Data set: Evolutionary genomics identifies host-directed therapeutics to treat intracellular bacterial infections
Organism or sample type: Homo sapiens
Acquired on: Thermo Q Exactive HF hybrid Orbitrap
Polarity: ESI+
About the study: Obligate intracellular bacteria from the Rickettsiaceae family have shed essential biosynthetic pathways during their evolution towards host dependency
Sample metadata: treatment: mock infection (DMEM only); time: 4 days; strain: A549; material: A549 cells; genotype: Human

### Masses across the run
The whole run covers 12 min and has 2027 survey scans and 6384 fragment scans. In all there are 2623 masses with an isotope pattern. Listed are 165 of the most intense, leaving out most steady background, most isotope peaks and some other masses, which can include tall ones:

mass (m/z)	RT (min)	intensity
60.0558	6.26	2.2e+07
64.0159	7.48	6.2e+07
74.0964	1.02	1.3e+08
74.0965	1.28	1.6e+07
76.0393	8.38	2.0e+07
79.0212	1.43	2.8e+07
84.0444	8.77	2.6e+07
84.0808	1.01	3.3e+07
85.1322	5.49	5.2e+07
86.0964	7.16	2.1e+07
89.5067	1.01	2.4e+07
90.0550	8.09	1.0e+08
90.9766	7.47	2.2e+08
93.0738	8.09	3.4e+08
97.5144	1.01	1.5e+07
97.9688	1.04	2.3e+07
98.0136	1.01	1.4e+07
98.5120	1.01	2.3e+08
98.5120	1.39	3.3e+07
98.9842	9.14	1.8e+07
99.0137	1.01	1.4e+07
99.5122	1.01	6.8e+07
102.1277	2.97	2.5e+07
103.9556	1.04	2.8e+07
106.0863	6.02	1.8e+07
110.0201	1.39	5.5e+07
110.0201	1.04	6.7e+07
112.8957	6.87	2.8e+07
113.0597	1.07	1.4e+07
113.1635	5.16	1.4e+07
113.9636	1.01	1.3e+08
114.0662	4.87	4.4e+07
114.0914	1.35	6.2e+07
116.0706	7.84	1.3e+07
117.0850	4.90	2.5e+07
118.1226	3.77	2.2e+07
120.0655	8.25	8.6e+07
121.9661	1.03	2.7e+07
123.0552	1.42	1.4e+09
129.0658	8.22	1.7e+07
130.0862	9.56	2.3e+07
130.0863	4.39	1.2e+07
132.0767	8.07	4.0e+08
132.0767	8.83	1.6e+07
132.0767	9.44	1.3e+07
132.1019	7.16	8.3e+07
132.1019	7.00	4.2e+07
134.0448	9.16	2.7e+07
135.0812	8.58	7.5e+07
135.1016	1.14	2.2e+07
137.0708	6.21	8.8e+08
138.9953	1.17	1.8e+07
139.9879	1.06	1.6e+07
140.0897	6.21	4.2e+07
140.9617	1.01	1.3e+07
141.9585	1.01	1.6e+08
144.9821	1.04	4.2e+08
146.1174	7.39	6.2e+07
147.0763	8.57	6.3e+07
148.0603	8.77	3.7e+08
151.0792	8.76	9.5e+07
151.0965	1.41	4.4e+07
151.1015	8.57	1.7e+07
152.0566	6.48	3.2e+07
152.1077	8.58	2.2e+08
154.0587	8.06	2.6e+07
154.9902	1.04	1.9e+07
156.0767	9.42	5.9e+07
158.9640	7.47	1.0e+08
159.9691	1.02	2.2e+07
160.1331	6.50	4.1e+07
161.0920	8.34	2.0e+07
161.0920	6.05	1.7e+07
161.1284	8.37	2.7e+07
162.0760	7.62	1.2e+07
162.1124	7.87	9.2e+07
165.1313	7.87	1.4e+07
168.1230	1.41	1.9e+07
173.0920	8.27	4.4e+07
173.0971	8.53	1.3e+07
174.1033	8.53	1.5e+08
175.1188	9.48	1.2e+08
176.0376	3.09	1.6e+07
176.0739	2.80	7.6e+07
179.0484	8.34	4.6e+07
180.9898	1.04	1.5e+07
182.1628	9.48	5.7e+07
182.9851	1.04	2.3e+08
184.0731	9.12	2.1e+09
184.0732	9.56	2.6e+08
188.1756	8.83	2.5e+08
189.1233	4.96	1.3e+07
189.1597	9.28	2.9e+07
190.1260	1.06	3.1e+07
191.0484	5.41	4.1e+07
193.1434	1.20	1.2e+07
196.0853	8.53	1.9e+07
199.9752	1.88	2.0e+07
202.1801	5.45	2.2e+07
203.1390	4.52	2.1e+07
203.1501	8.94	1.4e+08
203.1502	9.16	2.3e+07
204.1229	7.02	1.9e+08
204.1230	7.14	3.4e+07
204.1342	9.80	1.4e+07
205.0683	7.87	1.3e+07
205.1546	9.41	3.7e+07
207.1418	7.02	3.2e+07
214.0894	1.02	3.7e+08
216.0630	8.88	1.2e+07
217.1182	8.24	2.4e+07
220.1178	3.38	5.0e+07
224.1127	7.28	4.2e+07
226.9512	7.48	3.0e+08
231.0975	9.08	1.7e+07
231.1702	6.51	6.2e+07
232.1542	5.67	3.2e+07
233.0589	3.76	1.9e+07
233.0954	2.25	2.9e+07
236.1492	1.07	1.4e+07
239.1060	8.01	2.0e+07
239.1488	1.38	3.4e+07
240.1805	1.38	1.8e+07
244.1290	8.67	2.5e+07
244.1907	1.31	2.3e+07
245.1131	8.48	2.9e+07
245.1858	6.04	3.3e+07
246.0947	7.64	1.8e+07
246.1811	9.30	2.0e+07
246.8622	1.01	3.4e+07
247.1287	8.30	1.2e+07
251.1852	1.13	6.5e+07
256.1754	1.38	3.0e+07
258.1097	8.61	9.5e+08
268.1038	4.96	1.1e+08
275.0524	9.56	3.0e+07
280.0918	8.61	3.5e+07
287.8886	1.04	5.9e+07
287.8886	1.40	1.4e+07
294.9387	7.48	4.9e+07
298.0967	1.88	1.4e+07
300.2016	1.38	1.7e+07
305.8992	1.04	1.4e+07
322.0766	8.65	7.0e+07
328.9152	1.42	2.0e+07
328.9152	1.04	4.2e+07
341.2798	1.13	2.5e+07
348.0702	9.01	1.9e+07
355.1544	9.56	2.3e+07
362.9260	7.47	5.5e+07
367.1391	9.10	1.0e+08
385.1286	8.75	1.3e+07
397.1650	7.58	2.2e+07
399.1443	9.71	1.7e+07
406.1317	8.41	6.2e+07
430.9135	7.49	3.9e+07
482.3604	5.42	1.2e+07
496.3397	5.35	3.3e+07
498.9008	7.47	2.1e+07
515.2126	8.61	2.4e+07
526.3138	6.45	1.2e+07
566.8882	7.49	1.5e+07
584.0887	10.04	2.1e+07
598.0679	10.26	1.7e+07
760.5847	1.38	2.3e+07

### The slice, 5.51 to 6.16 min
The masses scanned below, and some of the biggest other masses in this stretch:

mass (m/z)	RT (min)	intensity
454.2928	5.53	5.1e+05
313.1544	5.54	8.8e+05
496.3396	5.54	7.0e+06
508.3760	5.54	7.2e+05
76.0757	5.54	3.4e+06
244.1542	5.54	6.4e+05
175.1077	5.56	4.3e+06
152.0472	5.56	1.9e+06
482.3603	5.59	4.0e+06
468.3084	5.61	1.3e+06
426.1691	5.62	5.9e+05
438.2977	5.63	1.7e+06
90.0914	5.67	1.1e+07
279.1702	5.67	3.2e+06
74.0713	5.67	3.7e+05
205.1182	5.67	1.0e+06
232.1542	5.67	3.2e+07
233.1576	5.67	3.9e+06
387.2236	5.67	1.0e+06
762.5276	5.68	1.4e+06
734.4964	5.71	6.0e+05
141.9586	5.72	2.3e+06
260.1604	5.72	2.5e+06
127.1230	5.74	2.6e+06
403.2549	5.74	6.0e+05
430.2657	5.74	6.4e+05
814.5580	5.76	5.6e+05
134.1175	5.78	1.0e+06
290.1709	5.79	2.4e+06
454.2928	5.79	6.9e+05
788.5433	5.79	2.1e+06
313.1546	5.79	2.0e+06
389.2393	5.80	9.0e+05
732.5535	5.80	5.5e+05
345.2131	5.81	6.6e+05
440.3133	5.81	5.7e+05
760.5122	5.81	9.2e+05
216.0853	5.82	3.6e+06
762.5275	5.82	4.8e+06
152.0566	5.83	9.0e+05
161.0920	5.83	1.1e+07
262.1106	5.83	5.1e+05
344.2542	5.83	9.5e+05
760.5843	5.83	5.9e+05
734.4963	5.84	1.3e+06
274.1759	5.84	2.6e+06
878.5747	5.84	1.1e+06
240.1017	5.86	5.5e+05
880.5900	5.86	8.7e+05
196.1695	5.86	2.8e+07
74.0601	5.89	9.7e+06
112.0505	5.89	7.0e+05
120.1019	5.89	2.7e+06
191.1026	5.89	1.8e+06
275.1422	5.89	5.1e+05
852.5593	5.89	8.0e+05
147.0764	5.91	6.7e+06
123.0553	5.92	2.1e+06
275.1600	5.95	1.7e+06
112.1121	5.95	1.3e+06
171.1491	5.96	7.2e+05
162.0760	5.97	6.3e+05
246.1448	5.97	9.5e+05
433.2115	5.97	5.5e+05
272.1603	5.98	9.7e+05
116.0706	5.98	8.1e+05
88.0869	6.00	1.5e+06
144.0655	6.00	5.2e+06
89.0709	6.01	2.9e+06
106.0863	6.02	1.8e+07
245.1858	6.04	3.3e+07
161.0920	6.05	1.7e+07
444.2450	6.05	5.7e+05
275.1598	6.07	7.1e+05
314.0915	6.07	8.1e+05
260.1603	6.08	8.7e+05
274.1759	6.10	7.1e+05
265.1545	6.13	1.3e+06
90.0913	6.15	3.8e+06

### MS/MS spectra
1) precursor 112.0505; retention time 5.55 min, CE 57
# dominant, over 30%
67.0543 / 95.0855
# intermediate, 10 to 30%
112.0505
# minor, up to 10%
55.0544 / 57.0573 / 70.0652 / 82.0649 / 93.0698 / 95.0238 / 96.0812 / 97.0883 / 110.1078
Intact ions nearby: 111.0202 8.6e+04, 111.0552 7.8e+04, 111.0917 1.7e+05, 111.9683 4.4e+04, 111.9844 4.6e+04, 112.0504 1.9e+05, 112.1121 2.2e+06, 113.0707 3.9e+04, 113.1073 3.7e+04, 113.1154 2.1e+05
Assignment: Ion formula C4H6N3O+; adduct and structure open. Some main peaks are unassigned, so the spectrum may be mixed. The spectrum may be mixed.

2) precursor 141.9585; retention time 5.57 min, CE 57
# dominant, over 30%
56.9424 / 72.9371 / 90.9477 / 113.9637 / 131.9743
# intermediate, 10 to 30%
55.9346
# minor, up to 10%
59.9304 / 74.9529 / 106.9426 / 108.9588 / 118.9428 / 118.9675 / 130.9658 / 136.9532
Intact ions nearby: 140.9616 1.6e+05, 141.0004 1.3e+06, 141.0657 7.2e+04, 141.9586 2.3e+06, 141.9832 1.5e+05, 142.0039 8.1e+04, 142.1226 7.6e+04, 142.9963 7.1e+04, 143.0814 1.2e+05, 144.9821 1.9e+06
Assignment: Reads as inorganic or metal-containing ion.

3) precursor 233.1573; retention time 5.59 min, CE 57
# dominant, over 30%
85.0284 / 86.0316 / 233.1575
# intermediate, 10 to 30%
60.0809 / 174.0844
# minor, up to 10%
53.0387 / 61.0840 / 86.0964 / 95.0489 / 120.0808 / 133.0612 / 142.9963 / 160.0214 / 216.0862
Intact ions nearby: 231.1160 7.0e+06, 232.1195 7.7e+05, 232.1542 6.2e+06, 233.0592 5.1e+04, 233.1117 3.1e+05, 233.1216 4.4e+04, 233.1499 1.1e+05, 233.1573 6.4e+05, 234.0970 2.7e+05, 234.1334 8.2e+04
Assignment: Ion formula C11H22NO4+; adduct and structure open. What was isolated is the M+1 isotope of that ion.

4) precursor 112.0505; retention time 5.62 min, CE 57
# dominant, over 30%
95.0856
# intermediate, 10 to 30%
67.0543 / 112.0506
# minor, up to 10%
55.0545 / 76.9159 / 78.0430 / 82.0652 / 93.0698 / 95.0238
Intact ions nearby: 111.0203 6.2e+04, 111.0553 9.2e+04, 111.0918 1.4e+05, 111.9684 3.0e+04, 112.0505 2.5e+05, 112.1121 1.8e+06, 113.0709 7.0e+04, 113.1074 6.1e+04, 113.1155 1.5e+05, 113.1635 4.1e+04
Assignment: Ion formula C4H6N3O+; adduct and structure open. The spectrum may be mixed.

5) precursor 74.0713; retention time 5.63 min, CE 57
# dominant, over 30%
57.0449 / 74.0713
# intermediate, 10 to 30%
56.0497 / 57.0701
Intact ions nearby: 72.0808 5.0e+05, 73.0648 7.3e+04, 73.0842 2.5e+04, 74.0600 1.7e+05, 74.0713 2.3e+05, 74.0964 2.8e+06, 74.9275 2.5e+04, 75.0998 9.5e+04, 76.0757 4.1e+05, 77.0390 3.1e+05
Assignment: C2H8N3+; most likely C2H7N3 as [M+H]+. No structure assigned. The spectrum may be mixed.
Assigned peaks:
74.0713: C2H8N3+ (precursor)
57.0449: C2H5N2+ (NH3 lost)

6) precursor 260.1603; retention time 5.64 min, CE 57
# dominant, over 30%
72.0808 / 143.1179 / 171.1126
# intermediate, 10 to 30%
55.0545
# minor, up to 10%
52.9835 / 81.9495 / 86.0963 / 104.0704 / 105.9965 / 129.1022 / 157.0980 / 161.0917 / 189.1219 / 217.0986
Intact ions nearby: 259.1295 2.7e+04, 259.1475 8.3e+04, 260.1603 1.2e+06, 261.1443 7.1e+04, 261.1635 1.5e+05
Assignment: Tentatively Val-Ala-Ala, CC(NC(=O)C(C)NC(=O)C(N)C(C)C)C(=O)O or a related isomer (C11H21N3O4, [M+H]+).
Assigned peaks:
171.1126: C8H15N2O2+ (C3H7NO2 lost)
143.1179: C7H15N2O+
129.1022: C6H13N2O+
86.0963: C5H12N+
72.0808: C4H10N+
55.0545: C4H7+

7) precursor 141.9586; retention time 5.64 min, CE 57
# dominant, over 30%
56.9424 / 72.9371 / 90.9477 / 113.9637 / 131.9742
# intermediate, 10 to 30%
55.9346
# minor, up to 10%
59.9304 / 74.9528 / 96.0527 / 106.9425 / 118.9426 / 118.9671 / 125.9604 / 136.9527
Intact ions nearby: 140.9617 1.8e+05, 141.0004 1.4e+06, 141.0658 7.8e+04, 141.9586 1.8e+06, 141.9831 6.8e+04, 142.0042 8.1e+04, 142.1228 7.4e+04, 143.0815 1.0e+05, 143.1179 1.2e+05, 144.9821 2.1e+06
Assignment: Reads as inorganic or metal-containing ion.

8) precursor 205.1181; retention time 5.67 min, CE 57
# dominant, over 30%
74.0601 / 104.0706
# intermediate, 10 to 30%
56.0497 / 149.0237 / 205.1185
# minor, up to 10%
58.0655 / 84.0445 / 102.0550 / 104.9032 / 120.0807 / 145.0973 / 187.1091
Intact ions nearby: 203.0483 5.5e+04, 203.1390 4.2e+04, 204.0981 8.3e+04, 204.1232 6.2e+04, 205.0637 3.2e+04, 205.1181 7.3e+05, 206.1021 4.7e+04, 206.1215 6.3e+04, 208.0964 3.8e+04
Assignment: Tentative composition C8H17N2O4+. The call may need more than this one scan.
Assigned peaks:
205.1185: C8H17N2O4+ (precursor)
104.0706: C4H10NO2+
84.0445: C4H6NO+
74.0601: C3H8NO+
58.0655: C3H8N+
56.0497: C3H6N+
Possible structures for C8H16N2O4 [M+H]+ (probability):
N6-Acetyl-5S-hydroxy-lysine, CC(=O)NCC(O)CCC(N)C(=O)O 0.26
something else 0.74

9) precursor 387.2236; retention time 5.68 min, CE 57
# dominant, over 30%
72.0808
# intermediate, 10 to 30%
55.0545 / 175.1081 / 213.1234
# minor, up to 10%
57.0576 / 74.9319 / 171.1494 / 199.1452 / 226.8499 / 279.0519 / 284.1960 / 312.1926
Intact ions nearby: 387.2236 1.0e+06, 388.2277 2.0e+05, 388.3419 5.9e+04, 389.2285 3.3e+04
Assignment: C17H31N4O6+; most likely C17H30N4O6 as [M+H]+. No structure assigned.
Assigned peaks:
213.1234: C10H17N2O3+
175.1081: C7H15N2O3+
72.0808: C4H10N+
55.0545: C4H7+
Possible structures for C17H30N4O6 [M+H]+ (probability):
CC(=O)NC(C)C(=O)NC(C(=O)NC(C(=O)NCC(=O)O)C(C)C)C(C)C (in silico) 0.14
something else 0.86

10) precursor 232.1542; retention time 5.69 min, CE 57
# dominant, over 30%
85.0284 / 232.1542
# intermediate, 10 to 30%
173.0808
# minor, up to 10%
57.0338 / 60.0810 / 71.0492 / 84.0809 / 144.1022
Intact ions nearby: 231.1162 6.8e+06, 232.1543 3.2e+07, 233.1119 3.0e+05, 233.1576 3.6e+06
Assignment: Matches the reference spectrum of CAR 4:0: C11H22NO4, ion [M]+. Branching and the place of the chain on the backbone are not determined.
Assigned peaks:
232.1542: C11H22NO4+ (precursor)
173.0808: C8H13O4+ (C3H9N lost)
144.1022: C7H14NO2+ (C4H8O2 lost)
85.0284: C4H5O2+
84.0809: C5H10N+
71.0492: C4H7O+
60.0810: C3H10N+
57.0338: C3H5O+

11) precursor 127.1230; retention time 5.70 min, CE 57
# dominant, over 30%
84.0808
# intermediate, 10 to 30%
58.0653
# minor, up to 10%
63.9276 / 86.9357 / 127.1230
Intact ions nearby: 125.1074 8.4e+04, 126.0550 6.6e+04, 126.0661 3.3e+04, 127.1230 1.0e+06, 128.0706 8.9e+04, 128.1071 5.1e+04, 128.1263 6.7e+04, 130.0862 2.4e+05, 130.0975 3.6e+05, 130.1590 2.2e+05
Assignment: C7H15N2+; most likely C7H14N2 as [M+H]+. No structure assigned.
Assigned peaks:
127.1230: C7H15N2+ (precursor)
84.0808: C5H10N+ (C2H5N lost)
58.0653: C3H8N+ (C4H7N lost)

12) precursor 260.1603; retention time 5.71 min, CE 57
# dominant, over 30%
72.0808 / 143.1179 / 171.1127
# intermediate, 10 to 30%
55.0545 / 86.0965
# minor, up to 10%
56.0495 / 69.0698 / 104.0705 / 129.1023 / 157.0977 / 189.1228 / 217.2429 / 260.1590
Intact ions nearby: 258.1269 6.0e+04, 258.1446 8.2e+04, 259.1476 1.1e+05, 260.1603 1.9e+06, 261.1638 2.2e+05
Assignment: Tentatively Val-Ala-Ala, CC(NC(=O)C(C)NC(=O)C(N)C(C)C)C(=O)O or a related isomer (C11H21N3O4, [M+H]+). Class: Polypeptides.
Assigned peaks:
260.1590: C11H22N3O4+ (precursor)
171.1127: C8H15N2O2+ (C3H7NO2 lost)
143.1179: C7H15N2O+
129.1023: C6H13N2O+
86.0965: C5H12N+
72.0808: C4H10N+
55.0545: C4H7+

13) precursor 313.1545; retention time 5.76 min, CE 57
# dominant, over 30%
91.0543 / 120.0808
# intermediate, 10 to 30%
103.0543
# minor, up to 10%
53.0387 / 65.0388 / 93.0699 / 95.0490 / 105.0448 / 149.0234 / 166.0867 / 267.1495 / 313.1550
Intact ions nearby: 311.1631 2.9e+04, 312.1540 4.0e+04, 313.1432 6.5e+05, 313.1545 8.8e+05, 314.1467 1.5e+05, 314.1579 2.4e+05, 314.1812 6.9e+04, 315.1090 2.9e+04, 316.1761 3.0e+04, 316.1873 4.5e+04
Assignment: Level 2: Phe-Phe | C18H20N2O3 | [M+H]+ | NC(Cc1ccccc1)C(=O)NC(Cc1ccccc1)C(=O)O No standard was run, so an isomer is possible.
Assigned peaks:
313.1550: C18H21N2O3+ (precursor)
267.1495: C17H19N2O+ (CH2O2 lost)
166.0867: C9H12NO2+ from *NC(Cc1ccccc1)C(=O)O
120.0808: C8H10N+ phenylalanine immonium
103.0543: C8H7+
95.0490: C6H7O+
93.0699: C7H9+ from *Cc1ccccc1
91.0543: C7H7+ benzyl/tropylium

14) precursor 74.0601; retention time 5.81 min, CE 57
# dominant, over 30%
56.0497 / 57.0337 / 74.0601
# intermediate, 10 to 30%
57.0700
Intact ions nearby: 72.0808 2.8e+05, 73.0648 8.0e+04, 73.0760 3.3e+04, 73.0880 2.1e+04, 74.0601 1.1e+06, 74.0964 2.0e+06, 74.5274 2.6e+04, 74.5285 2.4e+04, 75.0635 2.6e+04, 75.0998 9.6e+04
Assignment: C3H8NO+; most likely C3H7NO as [M+H]+. No structure assigned. The spectrum may be mixed.
Assigned peaks:
74.0601: C3H8NO+ (precursor)
57.0337: C3H5O+ (NH3 lost)
56.0497: C3H6N+ (H2O lost)
Possible structures for C3H7NO [M+H]+ (probability):
Aminoacetone, CC(=O)CN 0.32
something else 0.68

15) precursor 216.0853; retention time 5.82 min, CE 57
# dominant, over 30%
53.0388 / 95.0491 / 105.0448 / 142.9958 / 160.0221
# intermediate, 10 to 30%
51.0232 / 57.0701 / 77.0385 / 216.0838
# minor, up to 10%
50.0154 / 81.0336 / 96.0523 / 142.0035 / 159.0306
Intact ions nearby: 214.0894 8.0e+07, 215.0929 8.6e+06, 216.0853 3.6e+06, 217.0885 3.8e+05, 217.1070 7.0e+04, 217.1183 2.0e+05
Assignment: Losses from the precursor: C4H8 to 160.0221. Fragments with one fitting formula: 105.0448 C6H5N2+, 95.0491 C6H7O+, 77.0385 C6H5+, 57.0701 C4H9+, 53.0388 C4H5+, 51.0232 C4H3+. No confident formula. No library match.

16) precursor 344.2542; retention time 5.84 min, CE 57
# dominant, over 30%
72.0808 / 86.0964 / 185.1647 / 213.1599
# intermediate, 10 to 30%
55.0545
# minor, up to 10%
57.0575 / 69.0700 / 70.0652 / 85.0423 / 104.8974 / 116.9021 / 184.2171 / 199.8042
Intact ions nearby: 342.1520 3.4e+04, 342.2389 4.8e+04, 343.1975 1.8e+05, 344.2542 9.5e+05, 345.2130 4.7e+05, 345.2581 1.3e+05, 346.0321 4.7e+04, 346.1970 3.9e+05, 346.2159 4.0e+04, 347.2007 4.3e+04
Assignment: C17H34N3O4+; most likely C17H33N3O4 as [M+H]+. No structure assigned. Class: Polypeptides.
Assigned peaks:
213.1599: C11H21N2O2+
185.1647: C10H21N2O+
86.0964: C5H12N+
72.0808: C4H10N+
70.0652: C4H8N+
69.0700: C5H9+
55.0545: C4H7+
Possible structures for C17H33N3O4 [M+H]+ (probability):
Val-Ile-Ile, CCC(C)C(NC(=O)C(NC(=O)C(N)C(C)C)C(C)CC)C(=O)O 0.06
Val-Ile-Leu, CCC(C)C(NC(=O)C(N)C(C)C)C(=O)NC(CC(C)C)C(=O)O 0.04
Val-Leu-Ile, CCC(C)C(NC(=O)C(CC(C)C)NC(=O)C(N)C(C)C)C(=O)O 0.03
something else 0.87

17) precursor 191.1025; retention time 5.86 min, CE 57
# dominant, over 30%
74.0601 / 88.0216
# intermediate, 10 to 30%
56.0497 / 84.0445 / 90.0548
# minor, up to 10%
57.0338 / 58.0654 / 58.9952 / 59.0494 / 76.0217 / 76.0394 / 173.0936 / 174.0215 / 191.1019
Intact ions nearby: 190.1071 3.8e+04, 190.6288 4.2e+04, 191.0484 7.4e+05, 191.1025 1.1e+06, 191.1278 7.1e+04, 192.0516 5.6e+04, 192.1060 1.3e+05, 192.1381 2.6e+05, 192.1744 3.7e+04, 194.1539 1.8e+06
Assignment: C7H15N2O4+; most likely C7H14N2O4 as [M+H]+. No structure assigned.
Assigned peaks:
191.1019: C7H15N2O4+ (precursor)
90.0548: C3H8NO2+
84.0445: C4H6NO+
76.0394: C2H6NO2+
74.0601: C3H8NO+
56.0497: C3H6N+
Possible structures for C7H14N2O4 [M+H]+ (probability):
H-thr-ala-oh, CC(NC(=O)C(N)C(C)O)C(=O)O 0.11
something else 0.89

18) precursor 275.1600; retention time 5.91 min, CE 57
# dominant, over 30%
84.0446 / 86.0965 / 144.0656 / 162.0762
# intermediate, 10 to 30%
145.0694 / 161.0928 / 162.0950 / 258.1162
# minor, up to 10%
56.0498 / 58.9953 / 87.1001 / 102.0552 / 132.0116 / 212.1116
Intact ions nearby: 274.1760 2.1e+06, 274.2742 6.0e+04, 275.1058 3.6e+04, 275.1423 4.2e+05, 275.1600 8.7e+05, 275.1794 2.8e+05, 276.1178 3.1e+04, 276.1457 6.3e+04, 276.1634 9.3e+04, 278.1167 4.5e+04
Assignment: C12H23N2O5+; most likely C12H22N2O5 as [M+H]+. No structure assigned.
Assigned peaks:
162.0762: C6H12NO4+
161.0928: C6H13N2O3+
144.0656: C6H10NO3+
102.0552: C4H8NO2+
86.0965: C5H12N+
84.0446: C4H6NO+
56.0498: C3H6N+
Possible structures for C12H22N2O5 [M+H]+ (probability):
COC(=O)C(CCC(=O)O)NC(=O)C(N)CC(C)C (in silico) 0.11
something else 0.89

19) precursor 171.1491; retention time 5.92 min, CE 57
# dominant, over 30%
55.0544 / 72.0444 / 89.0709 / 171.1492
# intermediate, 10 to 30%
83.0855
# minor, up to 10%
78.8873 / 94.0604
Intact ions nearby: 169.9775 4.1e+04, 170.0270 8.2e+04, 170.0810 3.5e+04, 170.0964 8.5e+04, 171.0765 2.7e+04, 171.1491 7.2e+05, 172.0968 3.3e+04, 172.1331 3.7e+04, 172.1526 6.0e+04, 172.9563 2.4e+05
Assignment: C9H19N2O+; most likely C9H18N2O as [M+H]+. No structure assigned.
Assigned peaks:
171.1492: C9H19N2O+ (precursor)
89.0709: C3H9N2O+ (C6H10 lost)
83.0855: C6H11+ (C3H8N2O lost)
72.0444: C3H6NO+ (C6H13N lost)
55.0544: C4H7+
Possible structures for C9H18N2O [M+H]+ (probability):
3-Cyclohexyl-1,1-dimethylurea, CN(C)C(=O)NC1CCCCC1 0.28
something else 0.72

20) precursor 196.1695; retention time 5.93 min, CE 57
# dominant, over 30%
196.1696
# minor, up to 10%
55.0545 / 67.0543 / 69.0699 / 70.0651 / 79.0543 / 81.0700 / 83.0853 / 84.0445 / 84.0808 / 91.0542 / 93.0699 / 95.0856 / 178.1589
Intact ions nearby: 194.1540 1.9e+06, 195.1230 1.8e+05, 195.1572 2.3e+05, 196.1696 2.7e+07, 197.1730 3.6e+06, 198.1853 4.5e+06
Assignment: C12H22NO+; most likely C12H21NO as [M+H]+. No structure assigned.
Assigned peaks:
196.1696: C12H22NO+ (precursor)
178.1589: C12H20N+ (H2O lost)
95.0856: C7H11+
93.0699: C7H9+
91.0542: C7H7+
84.0808: C5H10N+
84.0445: C4H6NO+
83.0853: C6H11+
81.0700: C6H9+
79.0543: C6H7+
70.0651: C4H8N+
69.0699: C5H9+
67.0543: C5H7+
55.0545: C4H7+
Possible structures for C12H21NO [M+H]+ (probability):
5-[(E)-oct-1-enyl]pyrrolidin-2-one, CCCCCCC=CC1CCC(=O)N1 0.16
something else 0.84

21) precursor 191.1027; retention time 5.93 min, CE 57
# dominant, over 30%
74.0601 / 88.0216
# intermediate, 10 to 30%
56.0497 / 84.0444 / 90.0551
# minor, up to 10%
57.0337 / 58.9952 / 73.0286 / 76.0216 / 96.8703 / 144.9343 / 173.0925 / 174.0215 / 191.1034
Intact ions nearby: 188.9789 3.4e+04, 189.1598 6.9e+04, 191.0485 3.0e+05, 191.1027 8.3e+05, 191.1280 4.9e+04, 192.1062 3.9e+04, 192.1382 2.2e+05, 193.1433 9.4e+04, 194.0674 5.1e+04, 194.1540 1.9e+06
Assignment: C7H15N2O4+; most likely C7H14N2O4 as [M+H]+. No structure assigned.
Assigned peaks:
191.1034: C7H15N2O4+ (precursor)
173.0925: C7H13N2O3+ (H2O lost)
90.0551: C3H8NO2+
84.0444: C4H6NO+
74.0601: C3H8NO+
73.0286: C3H5O2+
56.0497: C3H6N+
Possible structures for C7H14N2O4 [M+H]+ (probability):
H-thr-ala-oh, CC(NC(=O)C(N)C(C)O)C(=O)O 0.11
something else 0.89

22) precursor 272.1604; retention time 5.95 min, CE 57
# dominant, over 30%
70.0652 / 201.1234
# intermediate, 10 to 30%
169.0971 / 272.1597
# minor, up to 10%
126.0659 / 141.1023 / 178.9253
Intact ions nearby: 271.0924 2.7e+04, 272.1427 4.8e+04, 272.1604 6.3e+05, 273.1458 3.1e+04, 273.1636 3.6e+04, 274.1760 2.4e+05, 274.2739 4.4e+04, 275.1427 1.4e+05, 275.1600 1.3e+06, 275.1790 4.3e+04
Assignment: C12H22N3O4+; most likely C12H21N3O4 as [M+H]+. No structure assigned.
Assigned peaks:
272.1597: C12H22N3O4+ (precursor)
201.1234: C9H17N2O3+ (C3H5NO lost)
169.0971: C8H13N2O2+
141.1023: C7H13N2O+
70.0652: C4H8N+

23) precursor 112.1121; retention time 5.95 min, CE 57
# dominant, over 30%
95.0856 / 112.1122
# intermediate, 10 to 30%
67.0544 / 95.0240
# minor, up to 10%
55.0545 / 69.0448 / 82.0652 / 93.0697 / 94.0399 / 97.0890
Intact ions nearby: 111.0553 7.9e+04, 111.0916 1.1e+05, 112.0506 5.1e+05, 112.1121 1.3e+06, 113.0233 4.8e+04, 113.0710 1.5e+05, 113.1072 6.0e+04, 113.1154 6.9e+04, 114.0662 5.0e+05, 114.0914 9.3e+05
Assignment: Ion formula C7H14N+; adduct and structure open.
Assigned peaks:
112.1122: C7H14N+ (precursor)
95.0856: C7H11+ (NH3 lost)
82.0652: C5H8N+ (C2H6 lost)
67.0544: C5H7+ (C2H7N lost)
55.0545: C4H7+ (C3H7N lost)

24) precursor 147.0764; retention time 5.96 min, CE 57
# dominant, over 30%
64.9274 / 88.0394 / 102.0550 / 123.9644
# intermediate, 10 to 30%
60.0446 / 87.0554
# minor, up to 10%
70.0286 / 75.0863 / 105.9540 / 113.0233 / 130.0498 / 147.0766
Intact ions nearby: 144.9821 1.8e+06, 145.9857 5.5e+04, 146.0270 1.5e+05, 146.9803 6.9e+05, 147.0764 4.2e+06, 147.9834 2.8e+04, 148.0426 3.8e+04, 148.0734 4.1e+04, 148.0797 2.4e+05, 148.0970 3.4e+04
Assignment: [M+H]+ of C5H10N2O3; best candidate, uncertain: Asparagine methyl ester, COC(=O)C(N)CC(N)=O.
Assigned peaks:
147.0766: C5H11N2O3+ (precursor)
130.0498: C5H8NO3+ (NH3 lost)
102.0550: C4H8NO2+ (CH3NO lost)
88.0394: C3H6NO2+ (C2H5NO lost)
87.0554: C3H7N2O+ (C2H4O2 lost)
60.0446: C2H6NO+ (C3H5NO2 lost)
Possible structures for C5H10N2O3 [M+H]+ (probability):
Asparagine methyl ester, COC(=O)C(N)CC(N)=O 0.61
something else 0.39

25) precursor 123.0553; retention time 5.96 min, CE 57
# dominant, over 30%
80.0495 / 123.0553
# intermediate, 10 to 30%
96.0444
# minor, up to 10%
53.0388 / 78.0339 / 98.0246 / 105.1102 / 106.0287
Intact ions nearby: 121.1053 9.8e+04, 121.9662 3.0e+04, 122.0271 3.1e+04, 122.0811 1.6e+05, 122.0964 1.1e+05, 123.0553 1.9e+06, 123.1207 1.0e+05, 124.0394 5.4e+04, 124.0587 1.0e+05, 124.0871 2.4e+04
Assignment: Putatively Nicotinamide (C6H6N2O, [M+H]+): NC(=O)c1cccnc1 Stereochemistry is not determined.
Assigned peaks:
123.0553: C6H7N2O+ (precursor)
106.0287: C6H4NO+ (NH3 lost)
96.0444: C5H6NO+ (HCN lost)
80.0495: C5H6N+ (HNCO lost)
78.0339: C5H4N+ (CH3NO lost)
53.0388: C4H5+ (C2H2N2O lost)

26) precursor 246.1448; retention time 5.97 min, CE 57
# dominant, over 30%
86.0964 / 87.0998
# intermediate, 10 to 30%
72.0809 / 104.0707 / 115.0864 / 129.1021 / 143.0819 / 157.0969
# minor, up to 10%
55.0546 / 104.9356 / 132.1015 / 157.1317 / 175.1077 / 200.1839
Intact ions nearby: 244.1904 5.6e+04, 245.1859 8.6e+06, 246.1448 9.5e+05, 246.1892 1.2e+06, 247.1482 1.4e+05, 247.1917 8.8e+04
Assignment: C10H20N3O4+; most likely C10H19N3O4 as [M+H]+. No structure assigned.
Assigned peaks:
175.1077: C7H15N2O3+ (C3H5NO lost)
157.0969: C7H13N2O2+ (C3H7NO2 lost)
143.0819: C6H11N2O2+
129.1021: C6H13N2O+
115.0864: C5H11N2O+
104.0707: C4H10NO2+
86.0964: C5H12N+
72.0809: C4H10N+
55.0546: C4H7+

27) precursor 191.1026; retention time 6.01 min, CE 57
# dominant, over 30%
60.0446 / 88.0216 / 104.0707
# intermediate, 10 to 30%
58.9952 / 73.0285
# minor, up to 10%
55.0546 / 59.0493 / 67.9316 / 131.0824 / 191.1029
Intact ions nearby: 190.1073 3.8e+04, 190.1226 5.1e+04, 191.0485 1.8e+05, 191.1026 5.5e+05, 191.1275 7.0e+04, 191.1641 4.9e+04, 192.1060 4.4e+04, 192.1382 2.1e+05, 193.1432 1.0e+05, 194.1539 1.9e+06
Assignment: Ion formula C7H15N2O4+; adduct and structure open.
Assigned peaks:
191.1029: C7H15N2O4+ (precursor)
131.0824: C5H11N2O2+ (C2H4O2 lost)
104.0707: C4H10NO2+ (C3H5NO2 lost)
73.0285: C3H5O2+
60.0446: C2H6NO+
59.0493: C3H7O+
55.0546: C4H7+

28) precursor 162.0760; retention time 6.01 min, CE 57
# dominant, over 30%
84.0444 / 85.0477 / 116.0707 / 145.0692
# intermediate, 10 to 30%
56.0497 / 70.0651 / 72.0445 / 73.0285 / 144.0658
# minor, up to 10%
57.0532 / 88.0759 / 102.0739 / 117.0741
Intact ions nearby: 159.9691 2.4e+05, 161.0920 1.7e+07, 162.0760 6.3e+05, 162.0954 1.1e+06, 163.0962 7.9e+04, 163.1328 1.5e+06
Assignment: C6H12NO4+; most likely C6H11NO4 as [M+H]+. No structure assigned. The spectrum may be mixed.
Assigned peaks:
144.0658: C6H10NO3+ (H2O lost)
116.0707: C5H10NO2+ (CH2O2 lost)
88.0759: C4H10NO+ (C2H2O3 lost)
84.0444: C4H6NO+ (C2H6O3 lost)
73.0285: C3H5O2+ (C3H7NO2 lost)
72.0445: C3H6NO+ (C3H6O3 lost)
70.0651: C4H8N+ (C2H4O4 lost)
56.0497: C3H6N+

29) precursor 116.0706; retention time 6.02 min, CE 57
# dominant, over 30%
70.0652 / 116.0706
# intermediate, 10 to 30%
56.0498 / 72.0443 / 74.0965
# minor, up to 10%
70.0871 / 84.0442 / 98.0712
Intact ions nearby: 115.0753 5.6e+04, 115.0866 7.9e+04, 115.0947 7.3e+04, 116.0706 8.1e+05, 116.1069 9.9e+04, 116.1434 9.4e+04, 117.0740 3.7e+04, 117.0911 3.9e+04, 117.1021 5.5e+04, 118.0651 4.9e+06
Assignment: Ion formula C5H10NO2+; adduct and structure open.
Assigned peaks:
116.0706: C5H10NO2+ (precursor)
84.0442: C4H6NO+ (CH4O lost)
72.0443: C3H6NO+ (C2H4O lost)
70.0652: C4H8N+ (CH2O2 lost)
56.0498: C3H6N+ (C2H4O2 lost)

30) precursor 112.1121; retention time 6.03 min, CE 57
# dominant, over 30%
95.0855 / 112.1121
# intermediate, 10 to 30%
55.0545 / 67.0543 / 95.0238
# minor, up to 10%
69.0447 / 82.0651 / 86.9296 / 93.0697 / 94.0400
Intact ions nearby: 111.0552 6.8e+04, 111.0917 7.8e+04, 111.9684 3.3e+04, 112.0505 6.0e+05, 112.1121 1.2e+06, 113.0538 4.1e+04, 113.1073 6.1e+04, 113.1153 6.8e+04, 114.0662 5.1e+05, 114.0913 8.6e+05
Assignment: Ion formula C7H14N+; adduct and structure open.
Assigned peaks:
112.1121: C7H14N+ (precursor)
95.0855: C7H11+ (NH3 lost)
82.0651: C5H8N+ (C2H6 lost)
67.0543: C5H7+ (C2H7N lost)
55.0545: C4H7+ (C3H7N lost)

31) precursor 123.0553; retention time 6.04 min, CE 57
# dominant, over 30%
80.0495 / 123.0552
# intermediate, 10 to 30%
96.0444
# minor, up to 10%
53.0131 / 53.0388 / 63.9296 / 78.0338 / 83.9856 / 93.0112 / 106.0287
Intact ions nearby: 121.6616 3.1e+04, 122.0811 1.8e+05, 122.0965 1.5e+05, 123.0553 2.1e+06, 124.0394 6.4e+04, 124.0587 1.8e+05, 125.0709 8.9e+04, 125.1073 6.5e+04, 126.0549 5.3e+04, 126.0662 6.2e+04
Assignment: Putatively Nicotinamide (C6H6N2O, [M+H]+): NC(=O)c1cccnc1 Regioisomers cannot be ruled out by MS2.
Assigned peaks:
123.0552: C6H7N2O+ (precursor)
106.0287: C6H4NO+ (NH3 lost)
96.0444: C5H6NO+ (HCN lost)
80.0495: C5H6N+ (HNCO lost)
78.0338: C5H4N+ (CH3NO lost)
53.0388: C4H5+ (C2H2N2O lost)

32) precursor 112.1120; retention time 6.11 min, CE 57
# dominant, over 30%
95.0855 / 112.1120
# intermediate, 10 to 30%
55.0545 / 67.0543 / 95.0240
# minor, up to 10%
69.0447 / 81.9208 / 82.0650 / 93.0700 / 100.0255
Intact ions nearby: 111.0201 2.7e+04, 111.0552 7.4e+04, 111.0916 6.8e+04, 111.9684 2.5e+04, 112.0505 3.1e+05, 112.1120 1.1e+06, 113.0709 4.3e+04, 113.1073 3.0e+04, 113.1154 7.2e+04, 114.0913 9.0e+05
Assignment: Ion formula C7H14N+; adduct and structure open.
Assigned peaks:
112.1120: C7H14N+ (precursor)
95.0855: C7H11+ (NH3 lost)
67.0543: C5H7+ (C2H7N lost)
55.0545: C4H7+ (C3H7N lost)

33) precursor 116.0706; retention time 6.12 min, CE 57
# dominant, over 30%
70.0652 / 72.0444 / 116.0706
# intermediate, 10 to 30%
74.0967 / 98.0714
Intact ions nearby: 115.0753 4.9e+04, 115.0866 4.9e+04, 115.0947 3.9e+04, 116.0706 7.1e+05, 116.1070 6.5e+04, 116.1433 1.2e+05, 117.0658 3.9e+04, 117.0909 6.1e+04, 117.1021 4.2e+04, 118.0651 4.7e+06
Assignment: Ion formula C5H10NO2+; adduct and structure open. Class: Carboxylic acids and derivatives. May be an in-source fragment.
Assigned peaks:
116.0706: C5H10NO2+ (precursor)
72.0444: C3H6NO+ (C2H4O lost)
70.0652: C4H8N+ (CH2O2 lost)

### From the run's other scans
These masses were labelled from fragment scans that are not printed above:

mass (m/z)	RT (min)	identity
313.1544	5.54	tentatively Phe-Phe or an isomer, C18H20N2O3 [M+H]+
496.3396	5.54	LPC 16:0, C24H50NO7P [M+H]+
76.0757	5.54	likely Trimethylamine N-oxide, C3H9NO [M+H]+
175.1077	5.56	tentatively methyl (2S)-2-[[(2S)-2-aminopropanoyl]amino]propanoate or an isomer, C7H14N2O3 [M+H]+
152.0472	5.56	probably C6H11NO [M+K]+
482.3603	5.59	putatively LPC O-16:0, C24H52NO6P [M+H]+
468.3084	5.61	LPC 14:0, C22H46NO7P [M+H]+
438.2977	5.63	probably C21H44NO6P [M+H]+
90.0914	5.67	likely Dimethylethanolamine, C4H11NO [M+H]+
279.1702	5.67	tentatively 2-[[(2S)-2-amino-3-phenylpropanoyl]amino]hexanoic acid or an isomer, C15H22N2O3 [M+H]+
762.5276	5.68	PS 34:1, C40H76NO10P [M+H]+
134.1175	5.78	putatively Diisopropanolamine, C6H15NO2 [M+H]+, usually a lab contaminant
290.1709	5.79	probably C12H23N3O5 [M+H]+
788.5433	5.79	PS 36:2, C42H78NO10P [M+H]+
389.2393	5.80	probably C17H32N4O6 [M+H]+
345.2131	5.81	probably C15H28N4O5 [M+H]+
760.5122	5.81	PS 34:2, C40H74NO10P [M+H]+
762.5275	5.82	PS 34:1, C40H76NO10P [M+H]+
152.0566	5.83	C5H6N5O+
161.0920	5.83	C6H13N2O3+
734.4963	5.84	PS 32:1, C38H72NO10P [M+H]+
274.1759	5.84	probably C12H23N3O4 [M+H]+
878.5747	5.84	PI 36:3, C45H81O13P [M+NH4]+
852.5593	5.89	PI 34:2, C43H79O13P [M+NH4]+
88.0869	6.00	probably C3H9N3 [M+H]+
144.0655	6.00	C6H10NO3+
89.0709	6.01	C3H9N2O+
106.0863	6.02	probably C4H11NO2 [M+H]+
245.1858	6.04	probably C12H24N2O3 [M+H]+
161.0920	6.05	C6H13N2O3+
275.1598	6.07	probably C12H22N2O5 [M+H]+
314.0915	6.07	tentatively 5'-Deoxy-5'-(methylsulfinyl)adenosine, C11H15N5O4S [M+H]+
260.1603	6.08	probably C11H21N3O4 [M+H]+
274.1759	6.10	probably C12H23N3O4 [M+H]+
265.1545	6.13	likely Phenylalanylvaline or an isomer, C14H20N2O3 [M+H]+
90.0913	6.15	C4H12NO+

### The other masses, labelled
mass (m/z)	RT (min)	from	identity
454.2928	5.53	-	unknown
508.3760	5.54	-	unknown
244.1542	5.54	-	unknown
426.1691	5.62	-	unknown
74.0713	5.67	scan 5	probably C2H7N3 [M+H]+ (the spectrum may be mixed)
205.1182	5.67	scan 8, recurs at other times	tentatively C8H17N2O4+ (perhaps background, or a peak's tail)
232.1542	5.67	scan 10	putatively CAR 4:0, C11H22NO4 [M]+
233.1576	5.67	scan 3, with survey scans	probably an isotope peak of 232.1542
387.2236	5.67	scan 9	probably C17H30N4O6 [M+H]+
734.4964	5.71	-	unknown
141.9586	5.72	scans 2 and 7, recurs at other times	probably an inorganic or metal-containing ion (perhaps background, or a peak's tail)
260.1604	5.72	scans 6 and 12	tentatively Val-Ala-Ala or an isomer, C11H21N3O4 [M+H]+
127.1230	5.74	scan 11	probably C7H14N2 [M+H]+
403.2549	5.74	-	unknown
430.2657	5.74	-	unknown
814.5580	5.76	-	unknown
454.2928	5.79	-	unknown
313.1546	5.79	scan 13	putatively Phe-Phe, C18H20N2O3 [M+H]+
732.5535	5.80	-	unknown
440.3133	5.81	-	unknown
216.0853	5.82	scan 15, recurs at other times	unknown (perhaps background, or a peak's tail)
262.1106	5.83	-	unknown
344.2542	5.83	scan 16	probably C17H33N3O4 [M+H]+
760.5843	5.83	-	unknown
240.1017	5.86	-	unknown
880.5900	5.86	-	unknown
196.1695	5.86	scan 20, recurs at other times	probably C12H21NO [M+H]+ (perhaps background, or a peak's tail)
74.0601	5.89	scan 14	probably C3H7NO [M+H]+ (the spectrum may be mixed)
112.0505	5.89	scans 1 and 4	probably C4H6N3O+ (the spectrum may be mixed)
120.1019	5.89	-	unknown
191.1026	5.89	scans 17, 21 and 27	probably C7H14N2O4 [M+H]+
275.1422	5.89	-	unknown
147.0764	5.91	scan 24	tentatively Asparagine methyl ester, C5H10N2O3 [M+H]+
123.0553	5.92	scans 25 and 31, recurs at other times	putatively Nicotinamide, C6H6N2O [M+H]+ (perhaps background, or a peak's tail)
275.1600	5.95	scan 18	probably C12H22N2O5 [M+H]+
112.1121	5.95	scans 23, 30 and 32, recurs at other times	C7H14N+ (perhaps background, or a peak's tail)
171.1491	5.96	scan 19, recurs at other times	probably C9H18N2O [M+H]+ (perhaps background, or a peak's tail)
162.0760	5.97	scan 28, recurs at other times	probably C6H11NO4 [M+H]+ (the spectrum may be mixed) (perhaps background, or a peak's tail)
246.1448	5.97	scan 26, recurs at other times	probably C10H19N3O4 [M+H]+ (perhaps background, or a peak's tail)
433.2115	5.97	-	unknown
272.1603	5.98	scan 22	probably C12H21N3O4 [M+H]+
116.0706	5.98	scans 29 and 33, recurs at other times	C5H10NO2+ (perhaps background, or a peak's tail)
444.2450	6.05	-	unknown